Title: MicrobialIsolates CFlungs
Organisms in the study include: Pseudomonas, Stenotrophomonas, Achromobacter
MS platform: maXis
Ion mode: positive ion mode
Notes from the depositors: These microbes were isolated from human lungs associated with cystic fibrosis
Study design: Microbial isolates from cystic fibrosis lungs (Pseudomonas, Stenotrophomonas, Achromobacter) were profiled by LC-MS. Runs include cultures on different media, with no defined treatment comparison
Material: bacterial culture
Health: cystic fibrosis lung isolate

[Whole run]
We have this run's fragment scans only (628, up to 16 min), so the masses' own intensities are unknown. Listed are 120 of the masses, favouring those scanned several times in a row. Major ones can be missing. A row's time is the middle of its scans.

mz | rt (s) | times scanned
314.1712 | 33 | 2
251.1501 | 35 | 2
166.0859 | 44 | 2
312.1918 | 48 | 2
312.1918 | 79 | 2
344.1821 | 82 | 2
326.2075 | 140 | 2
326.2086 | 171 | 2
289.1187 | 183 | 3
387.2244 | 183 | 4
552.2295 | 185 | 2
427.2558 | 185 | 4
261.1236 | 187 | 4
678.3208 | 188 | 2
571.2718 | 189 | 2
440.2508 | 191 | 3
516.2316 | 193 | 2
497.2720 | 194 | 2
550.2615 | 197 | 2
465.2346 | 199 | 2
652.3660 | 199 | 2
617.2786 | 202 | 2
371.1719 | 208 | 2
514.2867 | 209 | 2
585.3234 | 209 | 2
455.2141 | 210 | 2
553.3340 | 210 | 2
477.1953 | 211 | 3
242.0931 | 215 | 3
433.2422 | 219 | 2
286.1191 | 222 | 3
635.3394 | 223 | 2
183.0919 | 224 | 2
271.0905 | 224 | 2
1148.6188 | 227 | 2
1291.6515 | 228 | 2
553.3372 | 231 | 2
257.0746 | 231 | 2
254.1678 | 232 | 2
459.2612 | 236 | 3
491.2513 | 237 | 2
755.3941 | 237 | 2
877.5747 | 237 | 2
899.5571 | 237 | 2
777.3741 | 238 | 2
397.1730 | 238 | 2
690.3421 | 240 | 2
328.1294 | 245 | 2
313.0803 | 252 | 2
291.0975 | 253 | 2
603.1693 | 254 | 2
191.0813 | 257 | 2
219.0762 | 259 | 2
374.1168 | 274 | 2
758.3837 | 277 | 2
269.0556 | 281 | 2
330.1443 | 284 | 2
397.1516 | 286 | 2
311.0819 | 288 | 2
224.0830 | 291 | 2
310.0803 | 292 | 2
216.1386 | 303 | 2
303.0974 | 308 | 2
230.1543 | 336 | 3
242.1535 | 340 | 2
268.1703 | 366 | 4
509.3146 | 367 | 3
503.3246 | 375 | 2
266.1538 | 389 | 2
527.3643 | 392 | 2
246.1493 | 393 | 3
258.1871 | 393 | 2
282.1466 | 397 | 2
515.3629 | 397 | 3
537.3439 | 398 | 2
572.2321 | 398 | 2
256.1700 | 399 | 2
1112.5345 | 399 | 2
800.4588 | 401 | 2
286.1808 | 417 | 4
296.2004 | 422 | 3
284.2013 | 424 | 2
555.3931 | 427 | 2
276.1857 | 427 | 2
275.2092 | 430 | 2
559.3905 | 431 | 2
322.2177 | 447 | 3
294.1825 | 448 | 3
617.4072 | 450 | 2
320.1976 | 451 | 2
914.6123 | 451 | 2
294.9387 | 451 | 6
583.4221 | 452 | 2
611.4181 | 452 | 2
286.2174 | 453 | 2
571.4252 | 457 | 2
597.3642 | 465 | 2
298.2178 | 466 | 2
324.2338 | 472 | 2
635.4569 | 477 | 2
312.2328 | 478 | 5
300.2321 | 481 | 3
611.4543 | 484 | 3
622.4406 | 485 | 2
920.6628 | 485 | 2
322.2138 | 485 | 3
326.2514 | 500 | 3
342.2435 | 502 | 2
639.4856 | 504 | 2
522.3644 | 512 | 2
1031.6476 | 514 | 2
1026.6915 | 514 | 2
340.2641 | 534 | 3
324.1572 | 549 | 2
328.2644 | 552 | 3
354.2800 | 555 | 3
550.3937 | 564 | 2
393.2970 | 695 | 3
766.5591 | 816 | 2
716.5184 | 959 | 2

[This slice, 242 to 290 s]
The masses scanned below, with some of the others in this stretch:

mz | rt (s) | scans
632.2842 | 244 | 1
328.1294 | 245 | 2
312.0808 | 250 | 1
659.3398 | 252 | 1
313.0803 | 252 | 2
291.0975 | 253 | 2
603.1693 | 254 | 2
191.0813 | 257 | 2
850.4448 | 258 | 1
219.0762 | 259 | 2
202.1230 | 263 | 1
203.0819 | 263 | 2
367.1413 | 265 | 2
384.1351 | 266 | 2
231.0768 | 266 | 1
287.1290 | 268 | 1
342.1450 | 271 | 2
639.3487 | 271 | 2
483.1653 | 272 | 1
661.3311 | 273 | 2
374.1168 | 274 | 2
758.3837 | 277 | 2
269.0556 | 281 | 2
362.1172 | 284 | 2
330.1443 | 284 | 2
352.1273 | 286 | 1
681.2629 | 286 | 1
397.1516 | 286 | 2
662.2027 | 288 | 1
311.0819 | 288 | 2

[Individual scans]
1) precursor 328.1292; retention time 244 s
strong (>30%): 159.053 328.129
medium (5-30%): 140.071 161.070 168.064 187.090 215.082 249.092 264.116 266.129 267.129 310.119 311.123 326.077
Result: Tentative composition C17H18N3O4+. (p = 0.55).
Fragment ions:
- 328.129: C17H18N3O4+ (precursor)
- 310.119: C17H16N3O3+ (H2O lost)
- 266.129: C16H16N3O+ (CH2O3 lost)
- 215.082: C12H11N2O2+
- 161.070: C9H9N2O+
- 140.071: C7H10NO2+

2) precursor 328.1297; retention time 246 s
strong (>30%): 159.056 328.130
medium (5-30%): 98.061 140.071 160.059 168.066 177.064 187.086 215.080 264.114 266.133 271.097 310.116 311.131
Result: C17H18N3O4+; most likely C17H17N3O4 as [M+H]+. No structure assigned. (p = 0.80).
Chance of each structure for C17H17N3O4 [M+H]+:
- CCn1c(=O)c(C)nc2cc(C(=O)OCc3cc(C)on3)ccc21 (0.22)
- other (0.78)
Fragment ions:
- 328.130: C17H18N3O4+ (precursor)
- 310.116: C17H16N3O3+ (H2O lost)
- 271.097: C16H15O4+ (CH3N3 lost)
- 264.114: C16H14N3O+ (CH2O2 + H2O lost)
- 215.080: C12H11N2O2+
- 187.086: C11H11N2O+
- 168.066: C8H10NO3+
- 159.056: C9H7N2O+
- 140.071: C7H10NO2+

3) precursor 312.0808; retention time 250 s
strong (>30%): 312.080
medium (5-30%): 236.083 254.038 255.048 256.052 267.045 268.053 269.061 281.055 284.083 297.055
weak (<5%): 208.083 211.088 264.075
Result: C16H14N3O2S+; most likely C16H13N3O2S as [M+H]+. No structure assigned. (p = 0.74).
Fragment ions:
- 312.080: C16H14N3O2S+ (precursor)
- 297.055: C15H11N3O2S+•
- 284.083: C15H14N3OS+ (CO lost)
- 268.053: C14H10N3OS+ (C2H4O lost)
- 267.045: C14H9N3OS+•
- 264.075: C15H10N3O2+ (CH4S lost)
- 255.048: C15H11O2S+ (CH3N3 lost)
- 254.038: C13H8N3OS+ (C3H6O lost)
- 236.083: C14H10N3O+ (C2H4OS lost)

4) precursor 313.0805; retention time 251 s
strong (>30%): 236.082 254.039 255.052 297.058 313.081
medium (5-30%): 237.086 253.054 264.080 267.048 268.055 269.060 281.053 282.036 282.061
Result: Composition C14H14N2NaO5+; not identified further. This ion alone may not settle the call.

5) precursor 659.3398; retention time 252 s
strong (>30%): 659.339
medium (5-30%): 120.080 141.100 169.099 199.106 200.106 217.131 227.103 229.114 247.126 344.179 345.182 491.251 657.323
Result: C32H47N6O9+; most likely C32H46N6O9 as [M+H]+. No structure assigned. (p = 0.94).
Chance of each structure for C32H46N6O9 [M+H]+:
- CC(N)C(=O)N1CCCC1C(=O)NC(Cc1ccccc1)C(=O)N1CCCC1C(=O)NC(CCC(=O)O)C(=O)NC(C(=O)O)C(C)C (in silico) (0.23)
- other (0.77)
Fragment ions:
- 659.339: C32H47N6O9+ (precursor)
- 229.114: C5H17N4O6+
- 200.106: C13H14NO+
- 120.080: C8H10N+

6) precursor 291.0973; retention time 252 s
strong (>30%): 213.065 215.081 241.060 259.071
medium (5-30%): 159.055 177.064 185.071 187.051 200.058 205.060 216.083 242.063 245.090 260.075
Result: C14H15N2O5+; most likely C14H14N2O5 as [M+H]+. No structure assigned. (p = 0.96).
Fragment ions:
- 259.071: C13H11N2O4+ (CH4O lost)
- 245.090: C13H13N2O3+ (CH2O2 lost)
- 241.060: C13H9N2O3+
- 215.081: C12H11N2O2+ (C2H4O3 lost)
- 213.065: C12H9N2O2+ (C2H6O3 lost)
- 205.060: C10H9N2O3+ (C4H6O2 lost)
- 200.058: C11H8N2O2+•
- 187.051: C10H7N2O2+
- 185.071: C11H9N2O+
- 177.064: C9H9N2O2+
- 159.055: C9H7N2O+

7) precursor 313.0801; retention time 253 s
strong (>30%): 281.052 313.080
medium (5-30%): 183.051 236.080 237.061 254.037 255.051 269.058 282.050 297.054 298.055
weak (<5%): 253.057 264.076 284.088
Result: Appears at about the same time as scan 6, and together they fit one molecule, C14H14N2O5, as [M+H]+ there and [M+Na]+ here. So this ion is probably C14H14N2NaO5+.

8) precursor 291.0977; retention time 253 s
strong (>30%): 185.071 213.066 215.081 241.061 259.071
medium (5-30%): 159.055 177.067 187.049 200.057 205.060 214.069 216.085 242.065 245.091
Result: C14H15N2O5+; most likely C14H14N2O5 as [M+H]+. No structure assigned. (p = 0.96).
Fragment ions:
- 259.071: C13H11N2O4+ (CH4O lost)
- 245.091: C13H13N2O3+ (CH2O2 lost)
- 241.061: C13H9N2O3+
- 215.081: C12H11N2O2+ (C2H4O3 lost)
- 213.066: C12H9N2O2+ (C2H6O3 lost)
- 205.060: C10H9N2O3+ (C4H6O2 lost)
- 200.057: C11H8N2O2+•
- 187.049: C10H7N2O2+
- 185.071: C11H9N2O+
- 177.067: C9H9N2O2+
- 159.055: C9H7N2O+

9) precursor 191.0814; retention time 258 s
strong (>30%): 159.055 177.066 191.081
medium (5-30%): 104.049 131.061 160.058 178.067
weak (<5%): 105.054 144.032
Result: C10H11N2O2+; most likely C10H10N2O2 as [M+H]+. No structure assigned. (p = 0.83).
Fragment ions:
- 191.081: C10H11N2O2+ (precursor)
- 177.066: C9H9N2O2+ (CH2 lost)
- 159.055: C9H7N2O+ (CH4O lost)
- 131.061: C8H7N2+ (C2H4O2 lost)
- 104.049: C7H6N+ (C3H5NO2 lost)

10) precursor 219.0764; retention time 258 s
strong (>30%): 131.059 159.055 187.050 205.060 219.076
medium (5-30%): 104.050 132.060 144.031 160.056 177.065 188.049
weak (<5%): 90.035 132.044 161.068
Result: C11H11N2O3+; most likely C11H10N2O3 as [M+H]+. No structure assigned. (p = 0.97).
Fragment ions:
- 219.076: C11H11N2O3+ (precursor)
- 205.060: C10H9N2O3+ (CH2 lost)
- 187.050: C10H7N2O2+ (CH4O lost)
- 177.065: C9H9N2O2+ (C2H2O lost)
- 159.055: C9H7N2O+ (C2H4O2 lost)
- 132.044: C8H6NO+ (C3H5NO2 lost)
- 131.059: C8H7N2+ (C3H4O3 lost)
- 104.050: C7H6N+

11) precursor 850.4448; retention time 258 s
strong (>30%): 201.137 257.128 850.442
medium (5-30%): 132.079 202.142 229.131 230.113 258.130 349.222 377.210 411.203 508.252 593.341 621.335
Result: Tentative composition C42H60N9O10+. (p = 0.59).
Fragment ions:
- 850.442: C42H60N9O10+ (precursor)
- 257.128: C15H17N2O2+
- 201.137: C13H17N2+
- 132.079: C9H10N+

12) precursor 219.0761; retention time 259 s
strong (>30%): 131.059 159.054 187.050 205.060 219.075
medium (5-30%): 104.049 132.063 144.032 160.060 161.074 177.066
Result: C11H11N2O3+; most likely C11H10N2O3 as [M+H]+. No structure assigned. (p = 0.98).
Fragment ions:
- 219.075: C11H11N2O3+ (precursor)
- 205.060: C10H9N2O3+ (CH2 lost)
- 187.050: C10H7N2O2+ (CH4O lost)
- 177.066: C9H9N2O2+ (C2H2O lost)
- 159.054: C9H7N2O+ (C2H4O2 lost)
- 131.059: C8H7N2+ (C3H4O3 lost)
- 104.049: C7H6N+

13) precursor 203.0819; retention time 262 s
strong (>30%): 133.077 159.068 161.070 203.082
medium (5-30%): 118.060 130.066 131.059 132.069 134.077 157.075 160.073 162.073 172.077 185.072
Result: Composition C11H11N2O2+; not identified further. (p = 0.94).
Fragment ions:
- 203.082: C11H11N2O2+ (precursor)
- 185.072: C11H9N2O+ (H2O lost)
- 161.070: C9H9N2O+ (C2H2O lost)
- 159.068: C10H9NO+•
- 157.075: C10H9N2+ (CH2O2 lost)
- 133.077: C8H9N2+ (C3H2O2 lost)
- 132.069: C8H8N2+•
- 130.066: C9H8N+ (C2H3NO2 lost)

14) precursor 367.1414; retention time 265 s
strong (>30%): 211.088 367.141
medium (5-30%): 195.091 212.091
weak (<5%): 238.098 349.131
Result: Formula candidates: C19H19N4O4+, score 0.58. If right, neutral C19H18N4O4, [M+H]+. Assuming C19H19N4O4+: fragments: 211.088 C13H11N2O+, 195.091 C13H11N2+.

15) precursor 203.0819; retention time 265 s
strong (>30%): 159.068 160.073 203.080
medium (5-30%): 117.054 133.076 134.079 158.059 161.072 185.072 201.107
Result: Composition C11H11N2O2+; not identified further. Possibly formed in the source. (p = 0.95).
Fragment ions:
- 203.080: C11H11N2O2+ (precursor)
- 159.068: C10H9NO+•
- 158.059: C10H8NO+ (CH3NO lost)
- 133.076: C8H9N2+ (C3H2O2 lost)

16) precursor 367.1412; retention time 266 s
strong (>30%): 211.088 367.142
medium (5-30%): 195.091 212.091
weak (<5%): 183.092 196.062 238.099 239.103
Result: Formula candidates: C19H19N4O4+, score 0.68. If right, neutral C19H18N4O4, [M+H]+. Assuming C19H19N4O4+: peaks explained: 211.088 C13H11N2O+, 195.091 C13H11N2+.

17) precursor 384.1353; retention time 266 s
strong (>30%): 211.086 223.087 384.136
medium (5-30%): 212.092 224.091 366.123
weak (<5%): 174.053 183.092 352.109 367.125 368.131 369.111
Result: Neutral losses: H2O to 366.123.

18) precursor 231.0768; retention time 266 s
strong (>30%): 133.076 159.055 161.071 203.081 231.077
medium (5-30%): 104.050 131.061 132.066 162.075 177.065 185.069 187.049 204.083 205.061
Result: Composition C12H11N2O3+; not identified further. (p = 0.99).
Fragment ions:
- 231.077: C12H11N2O3+ (precursor)
- 205.061: C10H9N2O3+ (C2H2 lost)
- 203.081: C11H11N2O2+ (CO lost)
- 187.049: C10H7N2O2+ (C2H4O lost)
- 177.065: C9H9N2O2+ (C3H2O lost)
- 161.071: C9H9N2O+ (C3H2O2 lost)
- 159.055: C9H7N2O+ (C3H4O2 lost)
- 133.076: C8H9N2+ (C4H2O3 lost)
- 131.061: C8H7N2+
- 104.050: C7H6N+

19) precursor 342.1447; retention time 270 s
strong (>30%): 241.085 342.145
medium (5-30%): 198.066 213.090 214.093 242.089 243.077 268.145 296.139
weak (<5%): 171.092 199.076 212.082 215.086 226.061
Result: C18H20N3O4+ fits the precursor's mass; [M+H]+ of C18H19N3O4. Structure not assigned.
Fragment ions:
- 342.145: C18H20N3O4+ (precursor)
- 296.139: C17H18N3O2+ (CH2O2 lost)
- 268.145: C16H18N3O+ (C2H2O3 lost)
- 243.077: C13H11N2O3+ (C5H9NO lost)
- 241.085: C15H13O3+
- 226.061: C12H8N3O2+
- 215.086: C17H11+
- 212.082: C12H10N3O+
- 199.076: C13H11O2+
- 198.066: C11H8N3O+
- 171.092: C11H11N2+

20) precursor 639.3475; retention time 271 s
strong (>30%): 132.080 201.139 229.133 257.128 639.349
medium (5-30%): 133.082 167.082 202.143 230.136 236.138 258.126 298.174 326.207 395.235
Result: C33H47N6O7+; most likely C33H46N6O7 as [M+H]+. No structure assigned. (p = 0.93).
Fragment ions:
- 639.349: C33H47N6O7+ (precursor)
- 326.207: C16H28N3O4+
- 257.128: C15H17N2O2+
- 229.133: C14H17N2O+
- 201.139: C13H17N2+
- 167.082: C8H11N2O2+
- 132.080: C9H10N+

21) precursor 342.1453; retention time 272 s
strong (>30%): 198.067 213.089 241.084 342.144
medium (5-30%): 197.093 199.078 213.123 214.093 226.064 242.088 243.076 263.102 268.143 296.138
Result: Neutral losses: CH2O2 to 296.138, C2H2O3 to 268.143.

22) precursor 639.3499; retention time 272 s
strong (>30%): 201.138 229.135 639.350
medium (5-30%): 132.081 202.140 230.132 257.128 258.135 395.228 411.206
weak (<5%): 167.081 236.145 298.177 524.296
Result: C33H47N6O7+; most likely C33H46N6O7 as [M+H]+. No structure assigned. (p = 0.93).
Fragment ions:
- 639.350: C33H47N6O7+ (precursor)
- 411.206: C24H29NO5+•
- 395.228: C19H31N4O5+
- 257.128: C15H17N2O2+
- 236.145: C17H18N+
- 229.135: C14H17N2O+
- 201.138: C13H17N2+
- 167.081: C8H11N2O2+
- 132.081: C9H10N+

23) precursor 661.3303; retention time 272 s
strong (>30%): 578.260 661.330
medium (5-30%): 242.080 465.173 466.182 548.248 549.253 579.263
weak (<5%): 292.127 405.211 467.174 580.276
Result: Comes out with scan 20, and the two masses fit one molecule, C33H46N6O7, as [M+H]+ there and [M+Na]+ here. The ion is then C33H46N6NaO7+.
Fragment ions:
- 661.330: C33H46N6NaO7+ (precursor)
- 466.182: C24H29NNaO7+

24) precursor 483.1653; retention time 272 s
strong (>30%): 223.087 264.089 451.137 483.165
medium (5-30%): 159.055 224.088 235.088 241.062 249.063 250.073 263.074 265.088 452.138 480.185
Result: Tentative composition C27H23N4O5+. (p = 0.44).
Fragment ions:
- 483.165: C27H23N4O5+ (precursor)
- 451.137: C26H19N4O4+ (CH4O lost)
- 264.089: C16H12N2O2+•
- 241.062: C13H9N2O3+
- 235.088: C15H11N2O+
- 223.087: C14H11N2O+
- 159.055: C9H7N2O+

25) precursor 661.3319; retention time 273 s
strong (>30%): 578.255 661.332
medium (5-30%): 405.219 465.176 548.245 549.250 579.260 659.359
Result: Comes out with scan 20, and together they fit one molecule, C33H46N6O7, as [M+H]+ there and [M+Na]+ here. So this ion is probably C33H46N6NaO7+.
Fragment ions:
- 661.332: C33H46N6NaO7+ (precursor)
- 578.255: C28H37N5NaO7+ (C5H9N lost)
- 548.245: C27H35N5NaO6+

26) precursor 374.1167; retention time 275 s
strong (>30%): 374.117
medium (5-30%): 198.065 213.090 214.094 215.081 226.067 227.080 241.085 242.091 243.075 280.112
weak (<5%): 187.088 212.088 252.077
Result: Formula candidates: C16H19F3N3O2S+, score 0.27.

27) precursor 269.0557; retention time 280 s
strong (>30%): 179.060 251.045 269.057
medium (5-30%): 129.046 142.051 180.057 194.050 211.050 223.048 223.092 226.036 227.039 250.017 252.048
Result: [M+H]+ of C14H8N2O4; best candidate, uncertain: Phenazine-1,6-dicarboxylic acid, O=C(O)c1cccc2nc3c(C(=O)O)cccc3nc12. (p = 0.64). Class: Diazanaphthalenes.
Chance of each structure for C14H8N2O4 [M+H]+:
- Phenazine-1,6-dicarboxylic acid, O=C(O)c1cccc2nc3c(C(=O)O)cccc3nc12 (0.64)
- 6-formyloxyphenazine-1-carboxylic acid, O=COc1cccc2nc3c(C(=O)O)cccc3nc12 (0.03)
- other (0.33)
Fragment ions:
- 269.057: C14H9N2O4+ (precursor)
- 211.050: C12H7N2O2+ (C2H2O2 lost)
- 179.060: C12H7N2+ (C2H2O4 lost)

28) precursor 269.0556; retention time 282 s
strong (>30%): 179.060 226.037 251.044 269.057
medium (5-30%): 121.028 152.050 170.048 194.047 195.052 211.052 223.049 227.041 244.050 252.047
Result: [M+H]+ of C14H8N2O4; best candidate, uncertain: Phenazine-1,6-dicarboxylic acid, O=C(O)c1cccc2nc3c(C(=O)O)cccc3nc12. (p = 0.64).
Chance of each structure for C14H8N2O4 [M+H]+:
- Phenazine-1,6-dicarboxylic acid, O=C(O)c1cccc2nc3c(C(=O)O)cccc3nc12 (0.64)
- 6-formyloxyphenazine-1-carboxylic acid, O=COc1cccc2nc3c(C(=O)O)cccc3nc12 (0.03)
- other (0.33)
Fragment ions:
- 269.057: C14H9N2O4+ (precursor)
- 223.049: C13H7N2O2+ (CH2O2 lost)
- 179.060: C12H7N2+ (C2H2O4 lost)
- 170.048: C10H6N2O+•
- 152.050: C11H6N+
- 121.028: C7H5O2+

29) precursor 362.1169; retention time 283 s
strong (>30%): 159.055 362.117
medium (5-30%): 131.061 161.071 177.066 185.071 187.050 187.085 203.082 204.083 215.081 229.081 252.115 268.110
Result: C17H20N3O4S+; most likely C17H19N3O4S as [M+H]+. No structure assigned. (p = 0.82).
Fragment ions:
- 362.117: C17H20N3O4S+ (precursor)
- 215.081: C12H11N2O2+
- 203.082: C11H11N2O2+
- 187.085: C11H11N2O+
- 187.050: C10H7N2O2+
- 185.071: C11H9N2O+
- 177.066: C9H9N2O2+
- 161.071: C9H9N2O+
- 159.055: C9H7N2O+
- 131.061: C8H7N2+

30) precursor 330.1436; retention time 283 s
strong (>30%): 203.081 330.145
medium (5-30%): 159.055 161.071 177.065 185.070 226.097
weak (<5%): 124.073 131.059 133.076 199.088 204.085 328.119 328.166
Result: C17H20N3O4+; most likely C17H19N3O4 as [M+H]+. No structure assigned. (p = 0.91).
Fragment ions:
- 330.145: C17H20N3O4+ (precursor)
- 226.097: C13H12N3O+
- 203.081: C11H11N2O2+
- 199.088: C12H11N2O+
- 185.070: C11H9N2O+
- 177.065: C9H9N2O2+
- 161.071: C9H9N2O+
- 159.055: C9H7N2O+
- 133.076: C8H9N2+
- 131.059: C8H7N2+

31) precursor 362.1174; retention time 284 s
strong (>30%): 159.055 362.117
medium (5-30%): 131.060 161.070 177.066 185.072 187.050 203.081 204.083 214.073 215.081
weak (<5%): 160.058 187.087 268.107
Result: C17H20N3O4S+; most likely C17H19N3O4S as [M+H]+. No structure assigned. (p = 0.82).
Fragment ions:
- 362.117: C17H20N3O4S+ (precursor)
- 268.107: C15H14N3O2+ (C2H6O2S lost)
- 215.081: C12H11N2O2+
- 214.073: C12H10N2O2+•
- 203.081: C11H11N2O2+
- 187.087: C11H11N2O+
- 187.050: C10H7N2O2+
- 185.072: C11H9N2O+
- 177.066: C9H9N2O2+
- 161.070: C9H9N2O+
- 159.055: C9H7N2O+
- 131.060: C8H7N2+

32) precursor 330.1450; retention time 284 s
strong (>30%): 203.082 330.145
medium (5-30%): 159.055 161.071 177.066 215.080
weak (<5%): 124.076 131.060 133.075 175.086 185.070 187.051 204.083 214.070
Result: C17H20N3O4+; most likely C17H19N3O4 as [M+H]+. No structure assigned. (p = 0.92).
Fragment ions:
- 330.145: C17H20N3O4+ (precursor)
- 215.080: C12H11N2O2+
- 203.082: C11H11N2O2+
- 187.051: C10H7N2O2+
- 185.070: C11H9N2O+
- 177.066: C9H9N2O2+
- 175.086: C10H11N2O+
- 161.071: C9H9N2O+
- 159.055: C9H7N2O+
- 133.075: C8H9N2+
- 131.060: C8H7N2+
- 124.076: C7H10NO+

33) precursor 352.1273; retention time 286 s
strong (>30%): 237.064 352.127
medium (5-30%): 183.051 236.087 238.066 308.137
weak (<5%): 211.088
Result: Comes out with scan 30, and together they fit one molecule, C17H19N3O4, as [M+H]+ there and [M+Na]+ here. The ion is then C17H19N3NaO4+.
Fragment ions:
- 352.127: C17H19N3NaO4+ (precursor)
- 308.137: C16H19N3NaO2+ (CO2 lost)
- 237.064: C12H10N2NaO2+
- 183.051: C9H8N2NaO+

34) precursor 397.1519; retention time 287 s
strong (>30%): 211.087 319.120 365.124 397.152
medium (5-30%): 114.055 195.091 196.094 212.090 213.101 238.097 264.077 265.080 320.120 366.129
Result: Neutral losses: CH4O to 365.124. Formula candidates: C20H21N4O5+, score 0.52. If right, neutral C20H20N4O5, [M+H]+. Assuming C20H21N4O5+: fragments: 365.124 C19H17N4O4+, 264.077 C15H10N3O2+, 238.097 C14H12N3O+, 213.101 C13H13N2O+, 211.087 C13H11N2O+, 195.091 C13H11N2+, 114.055 C5H8NO2+.

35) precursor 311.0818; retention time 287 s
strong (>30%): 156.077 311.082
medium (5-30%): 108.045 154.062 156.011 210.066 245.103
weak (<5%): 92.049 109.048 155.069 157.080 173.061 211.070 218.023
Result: Likely Sulfadimethoxine, COc1cc(NS(=O)(=O)c2ccc(N)cc2)nc(OC)n1 (C12H14N4O4S, [M+H]+). (p = 0.77). Class: Benzene and substituted derivatives.
Chance of each structure for C12H14N4O4S [M+H]+:
- Sulfadimethoxine, COc1cc(NS(=O)(=O)c2ccc(N)cc2)nc(OC)n1 (0.77)
- sulphamoprine, COc1cc(OC)nc(NS(=O)(=O)c2ccc(N)cc2)n1 (0.09)
- Sulfadoxine, COc1ncnc(NS(=O)(=O)c2ccc(N)cc2)c1OC (0.05)
- other (0.09)
Fragment ions:
- 311.082: C12H15N4O4S+ (precursor)
- 245.103: C12H13N4O2+ (H2O2S lost)
- 218.023: C6H8N3O4S+ (*S(=O)(=O)Nc1cc(OC)nc(OC)n1)
- 210.066: C12H8N3O+
- 156.077: C6H10N3O2+ (*Nc1cc(OC)nc(OC)n1)
- 156.011: C6H6NO2S+ (*S(=O)(=O)c1ccc(N)cc1)
- 155.069: C8H11O3+
- 154.062: C6H8N3O2+ (*Nc1cc(OC)nc(OC)n1)
- 108.045: C6H6NO+
- 92.049: C6H6N+ (*c1ccc(N)cc1)

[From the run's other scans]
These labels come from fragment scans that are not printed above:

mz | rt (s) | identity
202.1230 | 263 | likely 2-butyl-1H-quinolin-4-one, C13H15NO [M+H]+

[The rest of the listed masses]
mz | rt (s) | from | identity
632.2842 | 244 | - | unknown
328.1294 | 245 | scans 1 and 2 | probably C17H17N3O4 [M+H]+
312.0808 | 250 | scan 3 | probably C16H13N3O2S [M+H]+
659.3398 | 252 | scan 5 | probably C32H46N6O9 [M+H]+
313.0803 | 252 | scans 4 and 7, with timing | probably [M+Na]+ of the molecule that gives 291.0975 (C14H14N2O5)
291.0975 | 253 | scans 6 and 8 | probably C14H14N2O5 [M+H]+
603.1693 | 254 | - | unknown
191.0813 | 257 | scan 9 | probably C10H10N2O2 [M+H]+
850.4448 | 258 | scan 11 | tentatively C42H60N9O10+
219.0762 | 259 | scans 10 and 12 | probably C11H10N2O3 [M+H]+
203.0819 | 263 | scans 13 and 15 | C11H11N2O2+
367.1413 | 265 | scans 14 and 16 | unknown
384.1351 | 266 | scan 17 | unknown
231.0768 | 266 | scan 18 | C12H11N2O3+
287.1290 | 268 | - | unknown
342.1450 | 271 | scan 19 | probably C18H19N3O4 [M+H]+
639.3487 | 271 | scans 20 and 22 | probably C33H46N6O7 [M+H]+
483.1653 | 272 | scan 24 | tentatively C27H23N4O5+
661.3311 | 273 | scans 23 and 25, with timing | probably [M+Na]+ of the molecule that gives 639.3487 (C33H46N6O7)
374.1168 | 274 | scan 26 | unknown
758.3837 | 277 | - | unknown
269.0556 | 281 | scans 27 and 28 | tentatively Phenazine-1,6-dicarboxylic acid, C14H8N2O4 [M+H]+
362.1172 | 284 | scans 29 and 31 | probably C17H19N3O4S [M+H]+
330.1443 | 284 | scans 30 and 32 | probably C17H19N3O4 [M+H]+
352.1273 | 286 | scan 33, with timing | probably [M+Na]+ of the molecule that gives 330.1443 (C17H19N3O4)
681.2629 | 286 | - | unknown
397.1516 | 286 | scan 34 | unknown
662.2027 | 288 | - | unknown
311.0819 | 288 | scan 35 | likely Sulfadimethoxine, C12H14N4O4S [M+H]+, often an added standard

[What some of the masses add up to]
- At 253 s, 2 masses probably come from one molecule, C14H14N2O5: 291.0975 [M+H]+ and 313.0803 [M+Na]+.
- At 271 s, 2 masses probably come from one molecule, C33H46N6O7: 639.3487 [M+H]+ and 661.3311 [M+Na]+.
- At 284 s, 2 masses probably come from one molecule, C17H19N3O4: 330.1443 [M+H]+ and 352.1273 [M+Na]+.